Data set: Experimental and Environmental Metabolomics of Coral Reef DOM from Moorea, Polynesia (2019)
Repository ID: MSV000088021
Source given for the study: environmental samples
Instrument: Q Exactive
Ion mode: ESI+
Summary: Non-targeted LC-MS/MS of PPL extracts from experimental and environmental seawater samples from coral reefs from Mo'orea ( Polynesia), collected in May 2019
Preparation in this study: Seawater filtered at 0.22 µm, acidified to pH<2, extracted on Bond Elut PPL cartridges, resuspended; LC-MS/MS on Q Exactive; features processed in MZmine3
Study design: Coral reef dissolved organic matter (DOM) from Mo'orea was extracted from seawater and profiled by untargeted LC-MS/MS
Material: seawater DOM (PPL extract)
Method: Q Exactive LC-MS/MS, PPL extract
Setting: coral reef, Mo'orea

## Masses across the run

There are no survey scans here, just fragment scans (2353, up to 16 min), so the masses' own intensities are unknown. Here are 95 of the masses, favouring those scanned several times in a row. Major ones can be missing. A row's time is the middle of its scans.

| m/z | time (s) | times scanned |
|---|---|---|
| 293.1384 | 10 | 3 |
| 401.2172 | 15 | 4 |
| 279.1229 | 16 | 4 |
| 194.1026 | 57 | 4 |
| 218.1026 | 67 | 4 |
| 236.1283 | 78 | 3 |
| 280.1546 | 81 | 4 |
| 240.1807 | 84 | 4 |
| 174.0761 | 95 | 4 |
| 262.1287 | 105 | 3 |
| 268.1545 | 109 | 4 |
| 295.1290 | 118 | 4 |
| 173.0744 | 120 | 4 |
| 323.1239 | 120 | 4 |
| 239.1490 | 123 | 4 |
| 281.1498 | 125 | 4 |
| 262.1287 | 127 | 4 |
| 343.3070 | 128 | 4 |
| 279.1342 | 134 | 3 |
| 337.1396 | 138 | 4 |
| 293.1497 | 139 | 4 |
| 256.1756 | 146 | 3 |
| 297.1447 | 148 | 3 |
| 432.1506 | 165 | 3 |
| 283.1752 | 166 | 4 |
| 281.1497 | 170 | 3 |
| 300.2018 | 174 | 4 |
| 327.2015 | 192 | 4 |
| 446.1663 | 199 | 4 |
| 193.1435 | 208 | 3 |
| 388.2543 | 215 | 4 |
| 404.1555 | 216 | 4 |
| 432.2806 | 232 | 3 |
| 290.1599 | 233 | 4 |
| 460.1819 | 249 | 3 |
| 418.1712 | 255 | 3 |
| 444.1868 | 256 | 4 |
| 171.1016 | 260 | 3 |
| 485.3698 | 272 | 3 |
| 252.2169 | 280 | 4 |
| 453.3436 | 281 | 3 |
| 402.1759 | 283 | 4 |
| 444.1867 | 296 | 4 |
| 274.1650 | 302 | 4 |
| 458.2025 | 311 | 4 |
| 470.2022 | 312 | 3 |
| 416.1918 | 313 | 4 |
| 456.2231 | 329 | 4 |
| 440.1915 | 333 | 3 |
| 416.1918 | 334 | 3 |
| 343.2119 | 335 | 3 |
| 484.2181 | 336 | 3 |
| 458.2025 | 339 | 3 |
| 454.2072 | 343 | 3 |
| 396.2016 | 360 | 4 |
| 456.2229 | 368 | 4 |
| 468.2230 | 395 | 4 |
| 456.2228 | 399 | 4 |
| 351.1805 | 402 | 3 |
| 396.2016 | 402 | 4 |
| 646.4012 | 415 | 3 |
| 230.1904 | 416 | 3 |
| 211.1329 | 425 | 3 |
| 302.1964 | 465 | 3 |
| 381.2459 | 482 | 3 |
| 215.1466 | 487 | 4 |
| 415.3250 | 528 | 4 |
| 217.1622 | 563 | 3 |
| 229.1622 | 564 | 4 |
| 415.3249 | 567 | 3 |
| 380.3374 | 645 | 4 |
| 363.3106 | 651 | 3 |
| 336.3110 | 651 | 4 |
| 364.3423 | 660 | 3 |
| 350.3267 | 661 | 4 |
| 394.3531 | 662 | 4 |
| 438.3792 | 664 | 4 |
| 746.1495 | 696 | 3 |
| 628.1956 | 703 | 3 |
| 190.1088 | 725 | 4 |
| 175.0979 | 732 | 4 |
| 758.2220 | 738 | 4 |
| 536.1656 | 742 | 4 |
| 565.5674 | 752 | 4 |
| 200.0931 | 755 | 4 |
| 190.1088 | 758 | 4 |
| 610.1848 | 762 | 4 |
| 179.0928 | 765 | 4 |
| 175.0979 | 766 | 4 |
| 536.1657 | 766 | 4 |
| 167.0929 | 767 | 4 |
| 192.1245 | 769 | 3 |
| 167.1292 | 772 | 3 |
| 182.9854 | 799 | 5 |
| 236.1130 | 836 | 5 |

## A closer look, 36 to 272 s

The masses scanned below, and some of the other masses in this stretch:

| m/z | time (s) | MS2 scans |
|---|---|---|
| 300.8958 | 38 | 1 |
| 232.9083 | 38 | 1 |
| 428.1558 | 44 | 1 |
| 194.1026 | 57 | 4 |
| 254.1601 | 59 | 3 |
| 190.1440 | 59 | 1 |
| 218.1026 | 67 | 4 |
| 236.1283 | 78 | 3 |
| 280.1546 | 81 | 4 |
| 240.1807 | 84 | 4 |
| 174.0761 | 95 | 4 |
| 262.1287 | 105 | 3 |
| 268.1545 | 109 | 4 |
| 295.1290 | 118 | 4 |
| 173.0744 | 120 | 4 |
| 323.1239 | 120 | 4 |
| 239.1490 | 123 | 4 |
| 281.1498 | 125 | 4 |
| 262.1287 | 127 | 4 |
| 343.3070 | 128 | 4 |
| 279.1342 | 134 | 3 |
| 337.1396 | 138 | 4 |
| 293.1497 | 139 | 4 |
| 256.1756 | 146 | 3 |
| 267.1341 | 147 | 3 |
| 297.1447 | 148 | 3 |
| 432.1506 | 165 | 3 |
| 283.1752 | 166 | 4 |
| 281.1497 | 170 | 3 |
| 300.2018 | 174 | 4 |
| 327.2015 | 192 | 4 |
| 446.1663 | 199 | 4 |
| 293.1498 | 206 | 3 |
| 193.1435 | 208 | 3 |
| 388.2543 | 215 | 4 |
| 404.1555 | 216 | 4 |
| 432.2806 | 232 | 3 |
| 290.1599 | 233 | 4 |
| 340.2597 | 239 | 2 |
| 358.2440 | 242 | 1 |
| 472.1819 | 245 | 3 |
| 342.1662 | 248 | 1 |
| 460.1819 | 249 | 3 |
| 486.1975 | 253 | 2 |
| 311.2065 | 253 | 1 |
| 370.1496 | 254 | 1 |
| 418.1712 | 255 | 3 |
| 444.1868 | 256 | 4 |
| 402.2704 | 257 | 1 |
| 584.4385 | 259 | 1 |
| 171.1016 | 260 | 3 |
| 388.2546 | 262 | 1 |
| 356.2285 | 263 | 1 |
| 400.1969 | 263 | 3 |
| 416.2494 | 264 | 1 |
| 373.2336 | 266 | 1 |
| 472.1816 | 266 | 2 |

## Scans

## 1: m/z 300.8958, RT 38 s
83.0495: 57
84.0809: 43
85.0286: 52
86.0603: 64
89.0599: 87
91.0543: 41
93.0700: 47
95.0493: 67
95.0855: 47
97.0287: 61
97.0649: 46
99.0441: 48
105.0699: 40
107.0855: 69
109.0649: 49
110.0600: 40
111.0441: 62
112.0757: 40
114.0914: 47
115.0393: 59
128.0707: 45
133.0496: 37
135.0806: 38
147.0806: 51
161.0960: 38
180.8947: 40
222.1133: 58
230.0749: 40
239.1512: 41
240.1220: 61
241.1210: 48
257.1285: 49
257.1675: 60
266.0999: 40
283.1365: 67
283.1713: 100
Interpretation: Likely inorganic or metal-containing ion. This scan alone may not settle the call.

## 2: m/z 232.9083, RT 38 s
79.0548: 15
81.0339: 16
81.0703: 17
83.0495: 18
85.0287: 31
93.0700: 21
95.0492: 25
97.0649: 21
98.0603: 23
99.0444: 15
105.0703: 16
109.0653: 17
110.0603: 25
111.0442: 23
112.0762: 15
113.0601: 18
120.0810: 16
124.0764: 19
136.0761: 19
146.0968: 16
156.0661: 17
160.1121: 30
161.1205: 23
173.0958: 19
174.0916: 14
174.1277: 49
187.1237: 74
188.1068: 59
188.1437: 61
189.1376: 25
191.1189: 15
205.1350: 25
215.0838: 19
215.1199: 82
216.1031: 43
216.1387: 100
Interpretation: Formula: undetermined. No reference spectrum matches.

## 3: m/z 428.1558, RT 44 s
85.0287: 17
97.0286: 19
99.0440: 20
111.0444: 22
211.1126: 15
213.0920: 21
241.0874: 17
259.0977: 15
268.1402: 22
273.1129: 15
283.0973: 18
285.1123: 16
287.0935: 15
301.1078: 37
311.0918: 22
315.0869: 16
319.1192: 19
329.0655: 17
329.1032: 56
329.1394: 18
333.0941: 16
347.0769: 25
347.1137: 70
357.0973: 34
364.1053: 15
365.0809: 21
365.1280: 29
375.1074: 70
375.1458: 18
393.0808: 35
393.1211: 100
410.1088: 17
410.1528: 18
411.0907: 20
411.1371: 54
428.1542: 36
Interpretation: Likely formula C19H22O10 ([M+NH4]+, ion C19H26NO10+). This scan alone may not settle the call.
Peaks:
  85.0287 C4H5O2+
  97.0286 C5H5O2+
  99.0440 C5H7O2+
  111.0444 C6H7O2+
  211.1126 C15H15O+
  213.0920 C14H13O2+
  259.0977 C15H15O4+
  273.1129 C16H17O4+
  283.0973 C17H15O4+
  285.1123 C17H17O4+
  301.1078 C17H17O5+
  311.0918 C18H15O5+
  315.0869 C17H15O6+
  319.1192 C17H19O6+
  329.0655 C17H13O7+
  329.1032 C18H17O6+
  347.0769 C17H15O8+
  347.1137 C18H19O7+
  357.0973 C19H17O7+
  375.1074 C19H19O8+
  428.1542 C19H26NO10+ precursor

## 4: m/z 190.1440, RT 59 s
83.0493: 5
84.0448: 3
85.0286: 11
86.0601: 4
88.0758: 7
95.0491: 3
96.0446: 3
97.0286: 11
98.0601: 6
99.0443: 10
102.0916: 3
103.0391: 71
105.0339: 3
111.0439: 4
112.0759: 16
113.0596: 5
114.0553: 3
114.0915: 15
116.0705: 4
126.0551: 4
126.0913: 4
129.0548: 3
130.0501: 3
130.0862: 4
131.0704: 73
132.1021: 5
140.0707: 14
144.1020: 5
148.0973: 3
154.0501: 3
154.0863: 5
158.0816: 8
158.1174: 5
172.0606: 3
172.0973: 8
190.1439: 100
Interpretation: Likely formula C9H20NO3 ([M]+, ion C9H20NO3+).
Peaks:
  83.0493 C5H7O+
  84.0448 C4H6NO+
  85.0286 C4H5O2+
  86.0601 C4H8NO+
  88.0758 C4H10NO+
  95.0491 C6H7O+
  96.0446 C5H6NO+
  97.0286 C5H5O2+
  98.0601 C5H8NO+
  99.0443 C5H7O2+
  102.0916 C5H12NO+
  103.0391 C4H7O3+
  112.0759 C6H10NO+
  113.0596 C6H9O2+
  114.0915 C6H12NO+
  116.0705 C5H10NO2+
  126.0913 C7H12NO+
  130.0862 C6H12NO2+
  131.0704 C6H11O3+
  132.1021 C6H14NO2+
  144.1020 C7H14NO2+
  148.0973 C6H14NO3+
  158.1174 C8H16NO2+
  190.1439 C9H20NO3+ precursor

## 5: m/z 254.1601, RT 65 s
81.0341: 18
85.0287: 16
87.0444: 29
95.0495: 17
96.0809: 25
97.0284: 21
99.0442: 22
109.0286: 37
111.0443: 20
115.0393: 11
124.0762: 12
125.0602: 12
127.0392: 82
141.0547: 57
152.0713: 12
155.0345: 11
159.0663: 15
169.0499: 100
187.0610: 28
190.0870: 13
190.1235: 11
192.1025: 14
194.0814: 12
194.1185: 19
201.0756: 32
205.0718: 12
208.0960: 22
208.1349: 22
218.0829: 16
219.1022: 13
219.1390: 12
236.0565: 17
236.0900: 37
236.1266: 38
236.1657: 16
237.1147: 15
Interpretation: The ion is C10H24NO6+. This scan alone may not settle the call.
Peaks:
  81.0341 C5H5O+
  85.0287 C4H5O2+
  87.0444 C4H7O2+
  95.0495 C6H7O+
  97.0284 C5H5O2+
  99.0442 C5H7O2+
  109.0286 C6H5O2+
  111.0443 C6H7O2+
  115.0393 C5H7O3+
  125.0602 C7H9O2+
  127.0392 C6H7O3+
  141.0547 C7H9O3+
  152.0713 C8H10NO2+
  159.0663 C7H11O4+

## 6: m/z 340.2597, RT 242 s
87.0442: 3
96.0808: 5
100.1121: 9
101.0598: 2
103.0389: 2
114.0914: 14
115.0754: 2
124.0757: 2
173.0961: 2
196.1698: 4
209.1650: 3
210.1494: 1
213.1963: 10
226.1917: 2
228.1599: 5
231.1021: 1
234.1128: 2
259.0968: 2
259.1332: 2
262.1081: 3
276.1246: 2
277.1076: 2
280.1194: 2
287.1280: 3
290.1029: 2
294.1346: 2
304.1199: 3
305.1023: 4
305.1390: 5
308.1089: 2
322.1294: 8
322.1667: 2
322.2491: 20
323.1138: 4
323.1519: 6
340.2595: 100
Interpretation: Likely formula C18H33N3O3 ([M+H]+, ion C18H34N3O3+).
Peaks:
  87.0442 C4H7O2+
  96.0808 C6H10N+
  100.1121 C6H14N+
  101.0598 C5H9O2+
  103.0389 C4H7O3+
  114.0914 C6H12NO+
  115.0754 C6H11O2+
  124.0757 C7H10NO+
  173.0961 C12H13O+
  196.1698 C12H22NO+
  209.1650 C12H21N2O+
  210.1494 C12H20NO2+
  213.1963 C12H25N2O+
  226.1917 C12H24N3O+
  228.1599 C12H22NO3+
  322.2491 C18H32N3O2+
  340.2595 C18H34N3O3+ precursor
Possible structures for C18H33N3O3 [M+H]+ (probability):
  0.17 O=C1CCCCCNC(=O)CCCCC(=O)NCCCCCCN1 (in silico)
  0.12 O=C1CCCCCNC(=O)CCCCCNC(=O)CCCCCN1
  0.71 not listed

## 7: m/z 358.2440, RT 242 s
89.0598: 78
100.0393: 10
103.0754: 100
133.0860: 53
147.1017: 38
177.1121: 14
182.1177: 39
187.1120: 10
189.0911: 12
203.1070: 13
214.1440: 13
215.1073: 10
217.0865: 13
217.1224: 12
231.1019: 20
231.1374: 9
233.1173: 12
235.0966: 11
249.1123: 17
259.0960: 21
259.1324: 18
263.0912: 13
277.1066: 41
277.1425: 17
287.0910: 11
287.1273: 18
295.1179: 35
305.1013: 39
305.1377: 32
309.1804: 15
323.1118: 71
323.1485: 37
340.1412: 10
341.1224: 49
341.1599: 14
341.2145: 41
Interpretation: The ion is C15H36NO8+. Much of the strong signal is not assigned to this ion.

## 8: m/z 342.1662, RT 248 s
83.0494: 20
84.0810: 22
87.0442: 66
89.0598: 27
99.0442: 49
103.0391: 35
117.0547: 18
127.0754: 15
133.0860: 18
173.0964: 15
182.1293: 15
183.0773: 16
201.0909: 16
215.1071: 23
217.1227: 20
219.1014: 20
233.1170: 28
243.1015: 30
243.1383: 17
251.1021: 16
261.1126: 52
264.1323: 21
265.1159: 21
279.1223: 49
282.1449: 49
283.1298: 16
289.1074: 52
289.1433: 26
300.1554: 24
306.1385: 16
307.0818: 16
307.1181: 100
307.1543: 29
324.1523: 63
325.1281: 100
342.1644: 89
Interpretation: Tentative composition C15H24N3O6+. This scan alone may not settle the call.
Peaks:
  83.0494 C5H7O+
  84.0810 C5H10N+
  87.0442 C4H7O2+
  89.0598 C4H9O2+
  99.0442 C5H7O2+
  103.0391 C4H7O3+
  117.0547 C5H9O3+
  127.0754 C7H11O2+
  133.0860 C6H13O3+
  173.0964 C12H13O+
  182.1293 C9H16N3O+
  183.0773 C8H11N2O3+
  201.0909 C13H13O2+
  215.1071 C14H15O2+
  217.1227 C14H17O2+
  219.1014 C13H15O3+
  233.1170 C14H17O3+
  243.1015 C13H13N3O2+•
  251.1021 C12H15N2O4+
  282.1449 C13H20N3O4+
  283.1298 C13H19N2O5+
  289.1433 C15H19N3O3+•
  300.1554 C13H22N3O5+
  307.1543 C15H21N3O4+•
  342.1644 C15H24N3O6+ precursor

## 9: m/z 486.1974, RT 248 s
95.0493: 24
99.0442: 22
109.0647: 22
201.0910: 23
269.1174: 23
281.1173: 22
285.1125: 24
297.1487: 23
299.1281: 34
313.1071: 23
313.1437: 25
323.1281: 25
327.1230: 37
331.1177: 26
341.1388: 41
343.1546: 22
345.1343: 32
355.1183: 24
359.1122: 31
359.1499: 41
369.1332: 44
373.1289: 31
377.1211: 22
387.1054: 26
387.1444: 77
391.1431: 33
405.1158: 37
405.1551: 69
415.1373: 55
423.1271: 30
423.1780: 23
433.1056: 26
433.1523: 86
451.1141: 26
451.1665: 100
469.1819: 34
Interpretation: Likely formula C22H28O11 ([M+NH4]+, ion C22H32NO11+).
Peaks:
  95.0493 C6H7O+
  99.0442 C5H7O2+
  109.0647 C7H9O+
  201.0910 C13H13O2+
  297.1487 C19H21O3+
  313.1437 C19H21O4+
  323.1281 C20H19O4+
  327.1230 C19H19O5+
  341.1388 C20H21O5+
  343.1546 C20H23O5+
  345.1343 C19H21O6+
  355.1183 C20H19O6+
  359.1122 C19H19O7+
  359.1499 C20H23O6+
  369.1332 C21H21O6+
  373.1289 C20H21O7+
  387.1444 C21H23O7+
  405.1551 C21H25O8+
  415.1373 C22H23O8+
  423.1271 C20H23O10+

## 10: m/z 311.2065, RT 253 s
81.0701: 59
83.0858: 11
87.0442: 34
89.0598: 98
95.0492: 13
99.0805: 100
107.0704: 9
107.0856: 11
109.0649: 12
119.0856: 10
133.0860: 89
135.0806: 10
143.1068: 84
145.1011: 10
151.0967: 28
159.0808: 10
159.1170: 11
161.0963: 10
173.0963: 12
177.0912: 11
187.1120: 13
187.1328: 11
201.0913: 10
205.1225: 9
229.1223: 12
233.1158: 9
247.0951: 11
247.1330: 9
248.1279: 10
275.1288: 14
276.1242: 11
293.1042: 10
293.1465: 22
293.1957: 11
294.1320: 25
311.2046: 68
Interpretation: Mass differences fit H2O to 293.1957. Candidate ion formulas, none certain: C14H31O7+, score 0.83. If right, neutral C14H30O7, [M+H]+. Under C14H31O7+: fragments: 293.1957 C14H29O6+, 161.0963 C11H13O+, 159.1170 C12H15+, 159.0808 C11H11O+, 151.0967 C6H15O4+, 145.1011 C11H13+, 143.1068 C8H15O2+, 135.0806 C9H11O+, 133.0860 C6H13O3+, 119.0856 C9H11+, 109.0649 C7H9O+, 107.0856 C8H11+, 107.0704 C4H11O3+, 99.0805 C6H11O+, 95.0492 C6H7O+, 89.0598 C4H9O2+, 87.0442 C4H7O2+, 83.0858 C6H11+, 81.0701 C6H9+. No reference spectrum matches.

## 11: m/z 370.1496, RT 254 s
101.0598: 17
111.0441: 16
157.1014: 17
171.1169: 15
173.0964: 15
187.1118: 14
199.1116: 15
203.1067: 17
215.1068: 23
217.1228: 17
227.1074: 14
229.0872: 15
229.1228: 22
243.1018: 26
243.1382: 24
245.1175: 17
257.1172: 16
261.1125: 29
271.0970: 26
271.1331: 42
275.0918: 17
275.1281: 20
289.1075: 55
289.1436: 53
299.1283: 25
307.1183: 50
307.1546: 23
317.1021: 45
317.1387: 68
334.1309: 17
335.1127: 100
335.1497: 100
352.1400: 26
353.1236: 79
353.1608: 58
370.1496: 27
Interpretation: The ion is C17H24NO8+.
Peaks:
  101.0598 C5H9O2+
  111.0441 C6H7O2+
  157.1014 C12H13+
  171.1169 C13H15+
  173.0964 C12H13O+
  187.1118 C13H15O+
  199.1116 C14H15O+
  203.1067 C13H15O2+
  215.1068 C14H15O2+
  217.1228 C14H17O2+
  227.1074 C15H15O2+
  229.0872 C14H13O3+
  229.1228 C15H17O2+
  243.1018 C15H15O3+
  243.1382 C16H19O2+
  245.1175 C15H17O3+
  257.1172 C16H17O3+
  261.1125 C15H17O4+
  271.0970 C16H15O4+
  275.0918 C15H15O5+
  275.1281 C16H19O4+
  289.1075 C16H17O5+
  307.1183 C16H19O6+
  317.1021 C17H17O6+
  335.1127 C17H19O7+
  352.1400 C17H22NO7+
  353.1236 C17H21O8+
  370.1496 C17H24NO8+ precursor

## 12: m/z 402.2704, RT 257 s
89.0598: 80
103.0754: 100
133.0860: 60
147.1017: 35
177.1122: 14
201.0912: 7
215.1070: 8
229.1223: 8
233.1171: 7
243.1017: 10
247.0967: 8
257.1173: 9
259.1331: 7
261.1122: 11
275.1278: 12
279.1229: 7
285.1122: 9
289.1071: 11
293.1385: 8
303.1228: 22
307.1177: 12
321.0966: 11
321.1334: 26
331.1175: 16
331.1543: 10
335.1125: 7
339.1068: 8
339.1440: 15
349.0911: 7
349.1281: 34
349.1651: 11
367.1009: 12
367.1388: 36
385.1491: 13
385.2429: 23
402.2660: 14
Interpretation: Tentatively COCCOCCOCCOCCOCCOCCOCCOCCO or a related isomer (C17H36O9, [M+NH4]+).
Peaks:
  89.0598 C4H9O2+
  103.0754 C5H11O2+
  133.0860 C6H13O3+
  147.1017 C7H15O3+
  177.1122 C8H17O4+
  201.0912 C13H13O2+
  215.1070 C14H15O2+
  385.2429 C17H37O9+
  402.2660 C17H40NO9+ precursor
Possible structures for C17H36O9 [M+NH4]+ (probability):
  0.35 COCCOCCOCCOCCOCCOCCOCCOCCO
  0.65 not listed

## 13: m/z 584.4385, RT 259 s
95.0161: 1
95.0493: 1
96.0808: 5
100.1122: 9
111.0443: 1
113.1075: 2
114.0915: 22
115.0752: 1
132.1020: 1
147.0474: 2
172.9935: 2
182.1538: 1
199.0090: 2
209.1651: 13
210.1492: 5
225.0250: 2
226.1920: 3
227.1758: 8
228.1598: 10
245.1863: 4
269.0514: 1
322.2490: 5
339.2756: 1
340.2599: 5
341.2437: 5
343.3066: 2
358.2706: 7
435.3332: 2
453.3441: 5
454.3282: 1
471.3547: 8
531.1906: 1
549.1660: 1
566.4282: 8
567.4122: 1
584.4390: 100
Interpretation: Likely NCCCCCC(=O)NCCCCCC(=O)NCCCCCC(=O)NCCCCCC(=O)NCCCCCC(=O)O (C30H57N5O6, [M+H]+). Class: Fatty Acyls.
Peaks:
  96.0808 C6H10N+
  100.1122 C6H14N+
  113.1075 C6H13N2+
  114.0915 C6H12NO+
  115.0752 C6H11O2+
  132.1020 C6H14NO2+
  182.1538 C11H20NO+
  199.0090 C5H3N4O5+
  209.1651 C12H21N2O+
  210.1492 C12H20NO2+
  225.0250 C7H5N4O5+
  226.1920 C12H24N3O+
  227.1758 C12H23N2O2+
  228.1598 C12H22NO3+
  245.1863 C12H25N2O3+
  322.2490 C18H32N3O2+
  340.2599 C18H34N3O3+
  341.2437 C18H33N2O4+
  343.3066 C18H39N4O2+
  358.2706 C18H36N3O4+
  435.3332 C24H43N4O3+
  453.3441 C24H45N4O4+
  454.3282 C24H44N3O5+
  471.3547 C24H47N4O5+
  566.4282 C30H56N5O5+
  567.4122 C30H55N4O6+
  584.4390 C30H58N5O6+ precursor
Possible structures for C30H57N5O6 [M+H]+ (probability):
  0.78 NCCCCCC(=O)NCCCCCC(=O)NCCCCCC(=O)NCCCCCC(=O)NCCCCCC(=O)O
  0.22 not listed

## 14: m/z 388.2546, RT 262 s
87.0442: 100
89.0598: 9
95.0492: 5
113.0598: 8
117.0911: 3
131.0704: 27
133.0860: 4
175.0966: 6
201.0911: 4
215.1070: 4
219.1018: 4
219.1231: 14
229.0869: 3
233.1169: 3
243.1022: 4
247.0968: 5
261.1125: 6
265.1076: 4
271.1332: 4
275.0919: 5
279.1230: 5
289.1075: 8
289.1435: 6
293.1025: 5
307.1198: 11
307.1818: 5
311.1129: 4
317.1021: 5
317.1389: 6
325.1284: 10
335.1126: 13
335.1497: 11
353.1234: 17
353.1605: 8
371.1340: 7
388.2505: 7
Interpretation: Tentatively Octaethylene glycol, OCCOCCOCCOCCOCCOCCOCCOCCO (C16H34O9, [M+NH4]+).
Peaks:
  87.0442 C4H7O2+
  89.0598 C4H9O2+
  95.0492 C6H7O+
  113.0598 C6H9O2+
  131.0704 C6H11O3+
  133.0860 C6H13O3+
  175.0966 C8H15O4+
  201.0911 C13H13O2+
  388.2505 C16H38NO9+ precursor
Possible structures for C16H34O9 [M+NH4]+ (probability):
  0.56 Octaethylene glycol, OCCOCCOCCOCCOCCOCCOCCOCCO
  0.44 not listed

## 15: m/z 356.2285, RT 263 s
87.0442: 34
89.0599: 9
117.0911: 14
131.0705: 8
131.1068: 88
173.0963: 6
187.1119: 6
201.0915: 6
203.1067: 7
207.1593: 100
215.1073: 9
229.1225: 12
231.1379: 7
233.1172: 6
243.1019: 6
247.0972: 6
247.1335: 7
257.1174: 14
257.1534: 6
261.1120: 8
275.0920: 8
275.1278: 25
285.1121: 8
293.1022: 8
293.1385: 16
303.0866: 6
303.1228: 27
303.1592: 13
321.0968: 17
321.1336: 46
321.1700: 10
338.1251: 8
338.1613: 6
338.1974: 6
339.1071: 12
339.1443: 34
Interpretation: Likely formula C15H30O8 ([M+NH4]+, ion C15H34NO8+). This scan alone may not settle the call.
Peaks:
  87.0442 C4H7O2+
  89.0599 C4H9O2+
  117.0911 C6H13O2+
  131.0705 C6H11O3+
  131.1068 C7H15O2+
  173.0963 C12H13O+
  187.1119 C13H15O+
  207.1593 C10H23O4+
Possible structures for C15H30O8 [M+NH4]+ (probability):
  0.36 COCCOCCOCCOCCOCCOCCC(=O)OC
  0.04 COCCOCCOCCOCCOCCOCCOCC=O
  0.60 not listed

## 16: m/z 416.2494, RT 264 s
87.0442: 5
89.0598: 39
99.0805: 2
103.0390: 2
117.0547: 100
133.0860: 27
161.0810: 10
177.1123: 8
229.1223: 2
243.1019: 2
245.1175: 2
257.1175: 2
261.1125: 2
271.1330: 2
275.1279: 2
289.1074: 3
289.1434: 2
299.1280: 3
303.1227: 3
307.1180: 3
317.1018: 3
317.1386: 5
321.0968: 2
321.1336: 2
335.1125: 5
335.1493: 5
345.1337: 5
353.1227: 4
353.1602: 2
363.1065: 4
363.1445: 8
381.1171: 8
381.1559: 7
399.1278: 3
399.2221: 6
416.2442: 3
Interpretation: Tentatively COC(=O)COCCOCCOCCOCCOCCOCCOCCO or a related isomer (C17H34O10, [M+NH4]+). Class: Carboxylic acids and derivatives.
Peaks:
  87.0442 C4H7O2+
  89.0598 C4H9O2+
  117.0547 C5H9O3+
  133.0860 C6H13O3+
  161.0810 C7H13O4+
  177.1123 C8H17O4+
  399.2221 C17H35O10+
Possible structures for C17H34O10 [M+NH4]+ (probability):
  0.38 COC(=O)COCCOCCOCCOCCOCCOCCOCCO
  0.62 not listed

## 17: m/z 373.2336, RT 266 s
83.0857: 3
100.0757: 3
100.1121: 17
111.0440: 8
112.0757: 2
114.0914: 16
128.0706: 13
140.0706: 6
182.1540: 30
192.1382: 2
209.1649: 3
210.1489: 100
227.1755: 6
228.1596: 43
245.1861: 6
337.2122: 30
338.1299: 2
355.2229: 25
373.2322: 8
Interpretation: Tentatively O=C(O)CCCCC(=O)NCCCCCCNC(=O)CCCCC(=O)O or a related isomer (C18H32N2O6, [M+H]+).
Peaks:
  100.1121 C6H14N+
  111.0440 C6H7O2+
  114.0914 C6H12NO+
  128.0706 C6H10NO2+
  140.0706 C7H10NO2+
  182.1540 C11H20NO+
  210.1489 C12H20NO2+
  227.1755 C12H23N2O2+
  228.1596 C12H22NO3+
  245.1861 C12H25N2O3+
  337.2122 C18H29N2O4+
  355.2229 C18H31N2O5+
  373.2322 C18H33N2O6+ precursor
Possible structures for C18H32N2O6 [M+H]+ (probability):
  0.25 O=C(O)CCCCC(=O)NCCCCCCNC(=O)CCCCC(=O)O
  0.75 not listed

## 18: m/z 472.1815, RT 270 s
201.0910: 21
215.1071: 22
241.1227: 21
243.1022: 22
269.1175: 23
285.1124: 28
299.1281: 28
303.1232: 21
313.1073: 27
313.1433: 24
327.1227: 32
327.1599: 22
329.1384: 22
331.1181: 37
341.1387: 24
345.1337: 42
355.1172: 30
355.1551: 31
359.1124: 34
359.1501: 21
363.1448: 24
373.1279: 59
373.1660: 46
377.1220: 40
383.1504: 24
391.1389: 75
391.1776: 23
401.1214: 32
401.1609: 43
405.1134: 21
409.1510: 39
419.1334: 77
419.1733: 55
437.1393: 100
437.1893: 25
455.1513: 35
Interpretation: Likely formula C21H26O11 ([M+NH4]+, ion C21H30NO11+).
Peaks:
  201.0910 C13H13O2+
  215.1071 C14H15O2+
  241.1227 C16H17O2+
  243.1022 C15H15O3+
  299.1281 C18H19O4+
  303.1232 C17H19O5+
  313.1073 C18H17O5+
  313.1433 C19H21O4+
  327.1227 C19H19O5+
  327.1599 C20H23O4+
  329.1384 C19H21O5+
  331.1181 C18H19O6+
  341.1387 C20H21O5+
  345.1337 C19H21O6+
  355.1172 C20H19O6+
  359.1124 C19H19O7+
  359.1501 C20H23O6+
  363.1448 C19H23O7+
  373.1279 C20H21O7+
  377.1220 C19H21O8+
  391.1389 C20H23O8+
  409.1510 C20H25O9+
  419.1334 C21H23O9+

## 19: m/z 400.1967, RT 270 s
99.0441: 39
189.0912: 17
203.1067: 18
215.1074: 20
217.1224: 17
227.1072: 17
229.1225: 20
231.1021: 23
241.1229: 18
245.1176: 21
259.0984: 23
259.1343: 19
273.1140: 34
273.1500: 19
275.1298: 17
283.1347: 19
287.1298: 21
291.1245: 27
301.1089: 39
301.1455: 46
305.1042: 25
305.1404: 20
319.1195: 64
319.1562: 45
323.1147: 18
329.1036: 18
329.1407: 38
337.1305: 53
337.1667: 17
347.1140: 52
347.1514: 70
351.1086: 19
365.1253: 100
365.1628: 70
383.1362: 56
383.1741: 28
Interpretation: The ion is C19H30NO8+. This scan alone may not settle the call.

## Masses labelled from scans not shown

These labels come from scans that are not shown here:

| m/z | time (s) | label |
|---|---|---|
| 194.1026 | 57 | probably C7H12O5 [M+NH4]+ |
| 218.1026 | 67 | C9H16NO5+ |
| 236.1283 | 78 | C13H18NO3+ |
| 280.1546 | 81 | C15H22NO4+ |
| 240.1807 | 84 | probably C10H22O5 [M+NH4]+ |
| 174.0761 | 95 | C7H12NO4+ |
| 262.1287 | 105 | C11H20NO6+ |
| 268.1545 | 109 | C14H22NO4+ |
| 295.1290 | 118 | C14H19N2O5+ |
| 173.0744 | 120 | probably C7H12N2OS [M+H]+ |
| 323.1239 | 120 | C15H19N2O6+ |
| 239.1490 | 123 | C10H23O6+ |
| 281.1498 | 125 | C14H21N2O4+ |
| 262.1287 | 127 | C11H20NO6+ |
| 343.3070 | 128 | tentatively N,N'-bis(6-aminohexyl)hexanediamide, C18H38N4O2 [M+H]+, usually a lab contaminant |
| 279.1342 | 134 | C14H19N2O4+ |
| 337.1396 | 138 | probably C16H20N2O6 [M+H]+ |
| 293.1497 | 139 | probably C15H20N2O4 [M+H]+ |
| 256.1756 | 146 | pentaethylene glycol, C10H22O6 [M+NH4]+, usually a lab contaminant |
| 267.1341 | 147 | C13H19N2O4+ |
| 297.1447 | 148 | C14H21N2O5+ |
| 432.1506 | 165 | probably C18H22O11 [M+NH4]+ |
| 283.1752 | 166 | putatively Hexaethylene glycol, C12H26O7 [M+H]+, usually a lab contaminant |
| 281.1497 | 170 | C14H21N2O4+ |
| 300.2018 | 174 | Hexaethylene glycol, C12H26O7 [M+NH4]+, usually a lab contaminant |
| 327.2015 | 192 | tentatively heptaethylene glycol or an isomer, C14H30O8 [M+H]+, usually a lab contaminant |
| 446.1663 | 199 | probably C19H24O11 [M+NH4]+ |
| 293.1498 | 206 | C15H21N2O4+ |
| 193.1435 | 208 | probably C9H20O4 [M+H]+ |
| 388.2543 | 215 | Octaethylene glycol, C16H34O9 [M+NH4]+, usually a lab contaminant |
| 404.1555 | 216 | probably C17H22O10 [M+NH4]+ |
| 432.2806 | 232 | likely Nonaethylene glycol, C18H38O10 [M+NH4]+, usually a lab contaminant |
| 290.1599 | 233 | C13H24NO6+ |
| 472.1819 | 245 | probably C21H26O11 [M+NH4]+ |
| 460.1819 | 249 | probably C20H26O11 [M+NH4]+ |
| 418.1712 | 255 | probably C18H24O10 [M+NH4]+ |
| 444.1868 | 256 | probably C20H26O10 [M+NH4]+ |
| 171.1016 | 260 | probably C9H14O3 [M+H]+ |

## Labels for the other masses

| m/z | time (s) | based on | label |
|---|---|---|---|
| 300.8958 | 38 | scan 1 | probably an inorganic or metal-containing ion |
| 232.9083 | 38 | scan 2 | no label |
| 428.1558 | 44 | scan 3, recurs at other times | probably C19H22O10 [M+NH4]+ (perhaps background, or a peak's tail) |
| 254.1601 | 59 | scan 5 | probably C10H24NO6+ |
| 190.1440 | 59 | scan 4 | probably C9H20NO3 [M]+ |
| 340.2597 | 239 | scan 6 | probably C18H33N3O3 [M+H]+ |
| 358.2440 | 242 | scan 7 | probably C15H36NO8+ (the spectrum may be mixed) |
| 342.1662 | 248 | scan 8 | tentatively C15H24N3O6+ |
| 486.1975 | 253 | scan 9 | probably C22H28O11 [M+NH4]+ |
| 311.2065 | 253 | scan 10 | no label |
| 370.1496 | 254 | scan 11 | C17H24NO8+ |
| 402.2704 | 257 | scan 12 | tentatively COCCOCCOCCOCCOCCOCCOCCOCCO or an isomer, C17H36O9 [M+NH4]+, usually a lab contaminant |
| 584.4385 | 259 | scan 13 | likely NCCCCCC(=O)NCCCCCC(=O)NCCCCCC(=O)NCCCCCC(=O)NCCCCCC(=O)O, C30H57N5O6 [M+H]+, usually a lab contaminant |
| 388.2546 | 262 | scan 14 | tentatively Octaethylene glycol, C16H34O9 [M+NH4]+, usually a lab contaminant |
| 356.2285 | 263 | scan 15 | probably C15H30O8 [M+NH4]+ |
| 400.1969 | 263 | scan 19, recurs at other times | probably C19H30NO8+ (perhaps background, or a peak's tail) |
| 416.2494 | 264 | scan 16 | tentatively COC(=O)COCCOCCOCCOCCOCCOCCOCCO or an isomer, C17H34O10 [M+NH4]+, usually a lab contaminant |
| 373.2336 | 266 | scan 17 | tentatively O=C(O)CCCCC(=O)NCCCCCCNC(=O)CCCCC(=O)O or an isomer, C18H32N2O6 [M+H]+, usually a lab contaminant |
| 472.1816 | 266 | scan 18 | probably C21H26O11 [M+NH4]+ |